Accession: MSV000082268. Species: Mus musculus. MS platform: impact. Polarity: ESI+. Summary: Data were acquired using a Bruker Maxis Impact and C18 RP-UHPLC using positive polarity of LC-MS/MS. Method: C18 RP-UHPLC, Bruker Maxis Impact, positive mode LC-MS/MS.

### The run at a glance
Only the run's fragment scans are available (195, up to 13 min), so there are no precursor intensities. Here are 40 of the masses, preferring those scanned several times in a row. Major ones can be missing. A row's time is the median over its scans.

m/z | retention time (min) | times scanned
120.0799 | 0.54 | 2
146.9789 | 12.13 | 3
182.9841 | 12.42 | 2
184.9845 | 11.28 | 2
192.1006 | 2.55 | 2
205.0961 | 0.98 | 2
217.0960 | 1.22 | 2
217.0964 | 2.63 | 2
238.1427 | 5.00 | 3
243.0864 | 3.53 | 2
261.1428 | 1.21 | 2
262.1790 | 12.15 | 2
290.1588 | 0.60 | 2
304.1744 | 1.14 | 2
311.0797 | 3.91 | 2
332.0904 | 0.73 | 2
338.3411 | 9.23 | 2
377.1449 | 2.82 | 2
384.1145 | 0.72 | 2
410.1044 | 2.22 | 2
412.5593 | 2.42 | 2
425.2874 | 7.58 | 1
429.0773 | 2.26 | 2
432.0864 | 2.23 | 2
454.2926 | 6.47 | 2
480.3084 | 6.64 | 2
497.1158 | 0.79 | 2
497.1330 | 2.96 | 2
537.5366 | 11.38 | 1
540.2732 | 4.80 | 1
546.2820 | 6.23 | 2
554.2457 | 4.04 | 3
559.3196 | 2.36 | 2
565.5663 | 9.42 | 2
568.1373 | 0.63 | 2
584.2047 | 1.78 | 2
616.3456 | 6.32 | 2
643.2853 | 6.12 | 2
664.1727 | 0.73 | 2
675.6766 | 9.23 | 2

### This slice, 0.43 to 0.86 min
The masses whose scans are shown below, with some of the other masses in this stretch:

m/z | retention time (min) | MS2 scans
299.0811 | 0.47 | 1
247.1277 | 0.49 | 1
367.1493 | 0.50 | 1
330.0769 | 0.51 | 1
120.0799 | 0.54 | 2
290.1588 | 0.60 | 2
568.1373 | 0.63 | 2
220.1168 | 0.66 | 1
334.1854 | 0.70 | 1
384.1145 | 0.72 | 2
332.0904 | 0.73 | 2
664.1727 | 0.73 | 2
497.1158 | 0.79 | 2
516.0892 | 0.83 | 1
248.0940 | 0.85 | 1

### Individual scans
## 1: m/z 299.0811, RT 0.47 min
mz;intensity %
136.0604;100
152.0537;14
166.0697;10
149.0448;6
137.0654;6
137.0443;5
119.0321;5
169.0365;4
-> Ranked ion formulas (unconfirmed): C11H15N4O4S+ 0.26.

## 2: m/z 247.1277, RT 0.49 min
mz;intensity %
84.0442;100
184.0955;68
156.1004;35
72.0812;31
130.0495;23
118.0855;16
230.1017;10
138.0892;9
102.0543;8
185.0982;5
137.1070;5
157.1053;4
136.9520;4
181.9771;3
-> [M+H]+ of C10H18N2O5; best candidate, uncertain: gamma-glutamylvaline, CC(C)C(NC(=O)CCC(N)C(=O)O)C(=O)O. Confidence 0.56. Likely class: Carboxylic acids and derivatives.
Possible structures for C10H18N2O5 [M+H]+ (probability):
- 0.56 gamma-glutamylvaline, CC(C)C(NC(=O)CCC(N)C(=O)O)C(=O)O
- 0.04 2-amino-5-[[(1S)-1-carboxybutyl]amino]-5-oxopentanoic acid, CCCC(NC(=O)CCC(N)C(=O)O)C(=O)O
- 0.03 H-glu-val-oh, CC(C)C(NC(=O)C(N)CCC(=O)O)C(=O)O
- 0.37 none of these
Peak assignments:
- 230.1017 = C10H16NO5+ loss of NH3
- 184.0955 = C9H14NO3+ loss of CH5NO2
- 156.1004 = C8H14NO2+ loss of C2H5NO3
- 137.1070 = C8H13N2+ loss of C2H6O5
- 130.0495 = C5H8NO3+ loss of C5H11NO2
- 118.0855 = C5H12NO2+ loss of C5H7NO3
- 102.0543 = C4H8NO2+ loss of C6H11NO3
- 84.0442 = C4H6NO+ loss of C6H13NO4
- 72.0812 = C4H10N+ loss of C6H9NO5

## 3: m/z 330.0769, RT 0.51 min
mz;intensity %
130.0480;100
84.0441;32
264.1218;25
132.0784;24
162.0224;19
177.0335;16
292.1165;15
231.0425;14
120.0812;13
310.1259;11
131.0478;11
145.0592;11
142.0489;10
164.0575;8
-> Fragments with one fitting formula: 142.0489 C6H8NO3+, 120.0812 C8H10N+, 84.0441 C4H6NO+.

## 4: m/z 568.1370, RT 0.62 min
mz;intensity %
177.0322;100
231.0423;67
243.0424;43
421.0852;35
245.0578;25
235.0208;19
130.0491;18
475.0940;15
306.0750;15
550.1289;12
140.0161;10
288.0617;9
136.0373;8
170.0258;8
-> Fragments with one fitting formula: 130.0491 C5H8NO3+. Ranked ion formulas (unconfirmed): C27H26N3O9S+ 0.15.

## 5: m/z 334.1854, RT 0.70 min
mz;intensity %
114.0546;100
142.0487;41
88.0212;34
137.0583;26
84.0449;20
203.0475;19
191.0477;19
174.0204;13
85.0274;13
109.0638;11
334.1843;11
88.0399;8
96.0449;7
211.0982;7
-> Probably CAR 8:1;O3, C15H27NO7, as [M+H]+. A better scan would help confirm this. Confidence 0.75.
Peak assignments:
- 334.1843 = C15H28NO7+ (precursor)
- 142.0487 = C6H8NO3+ loss of C9H20O4
- 137.0583 = C8H9O2+
- 114.0546 = C5H8NO2+
- 109.0638 = C7H9O+
- 96.0449 = C5H6NO+
- 88.0399 = C3H6NO2+
- 85.0274 = C4H5O2+
- 84.0449 = C4H6NO+

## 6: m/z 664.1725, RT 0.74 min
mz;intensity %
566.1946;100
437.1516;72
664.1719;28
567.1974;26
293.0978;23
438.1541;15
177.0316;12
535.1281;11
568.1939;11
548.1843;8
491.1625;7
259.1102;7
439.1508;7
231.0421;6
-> Neutral losses: H3PO4 to 566.1946, C5H7NO3 to 535.1281.

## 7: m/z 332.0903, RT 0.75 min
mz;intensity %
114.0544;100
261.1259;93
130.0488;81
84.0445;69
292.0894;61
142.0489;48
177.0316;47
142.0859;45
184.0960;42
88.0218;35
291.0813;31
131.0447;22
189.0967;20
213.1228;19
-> Ion formula probably C12H18N3O6S+. A better scan would help confirm this. Confidence 0.74.
Peak assignments:
- 213.1228 = C10H17N2O3+ loss of C2HNO3S
- 184.0960 = C9H14NO3+ loss of C3H4N2O3S
- 177.0316 = C5H9N2O3S+ loss of C7H9NO3
- 142.0859 = C7H12NO2+ loss of C5H6N2O4S
- 142.0489 = C6H8NO3+ loss of C6H10N2O3S
- 131.0447 = C4H7N2O3+
- 130.0488 = C5H8NO3+
- 114.0544 = C5H8NO2+
- 88.0218 = C3H6NS+
- 84.0445 = C4H6NO+

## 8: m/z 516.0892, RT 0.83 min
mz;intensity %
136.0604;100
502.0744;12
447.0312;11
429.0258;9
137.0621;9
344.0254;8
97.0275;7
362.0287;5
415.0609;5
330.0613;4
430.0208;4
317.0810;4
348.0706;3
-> [M+H]+ of C14H23N5O12P2; best candidate, uncertain: CC(O)C(O)COP(=O)(O)OP(=O)(O)OCC1OC(n2cnc3c(N)ncnc32)C(O)C1O. Confidence 0.50.
Possible structures for C14H23N5O12P2 [M+H]+ (probability):
- 0.50 CC(O)C(O)COP(=O)(O)OP(=O)(O)OCC1OC(n2cnc3c(N)ncnc32)C(O)C1O
- 0.50 none of these
Peak assignments:
- 97.0275 = C5H5O2+

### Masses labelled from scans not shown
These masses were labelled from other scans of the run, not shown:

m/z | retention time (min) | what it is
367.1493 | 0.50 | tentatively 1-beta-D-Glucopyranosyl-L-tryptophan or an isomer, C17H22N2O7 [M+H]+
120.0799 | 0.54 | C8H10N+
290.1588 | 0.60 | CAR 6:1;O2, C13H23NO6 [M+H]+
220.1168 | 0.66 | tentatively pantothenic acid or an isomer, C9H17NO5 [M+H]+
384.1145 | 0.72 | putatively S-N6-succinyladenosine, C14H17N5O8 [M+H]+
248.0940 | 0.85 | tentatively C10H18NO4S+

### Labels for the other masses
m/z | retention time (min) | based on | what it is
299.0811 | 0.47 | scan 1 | unassigned
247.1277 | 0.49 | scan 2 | tentatively gamma-glutamylvaline, C10H18N2O5 [M+H]+
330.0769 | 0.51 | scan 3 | unassigned
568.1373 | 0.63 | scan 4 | unassigned
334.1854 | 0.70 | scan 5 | likely CAR 8:1;O3, C15H27NO7 [M+H]+
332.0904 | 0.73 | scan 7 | tentatively C12H18N3O6S+
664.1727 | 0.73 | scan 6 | unassigned
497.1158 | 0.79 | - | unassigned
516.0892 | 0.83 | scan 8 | tentatively CC(O)C(O)COP(=O)(O)OP(=O)(O)OCC1OC(n2cnc3c(N)ncnc32)C(O)C1O, C14H23N5O12P2 [M+H]+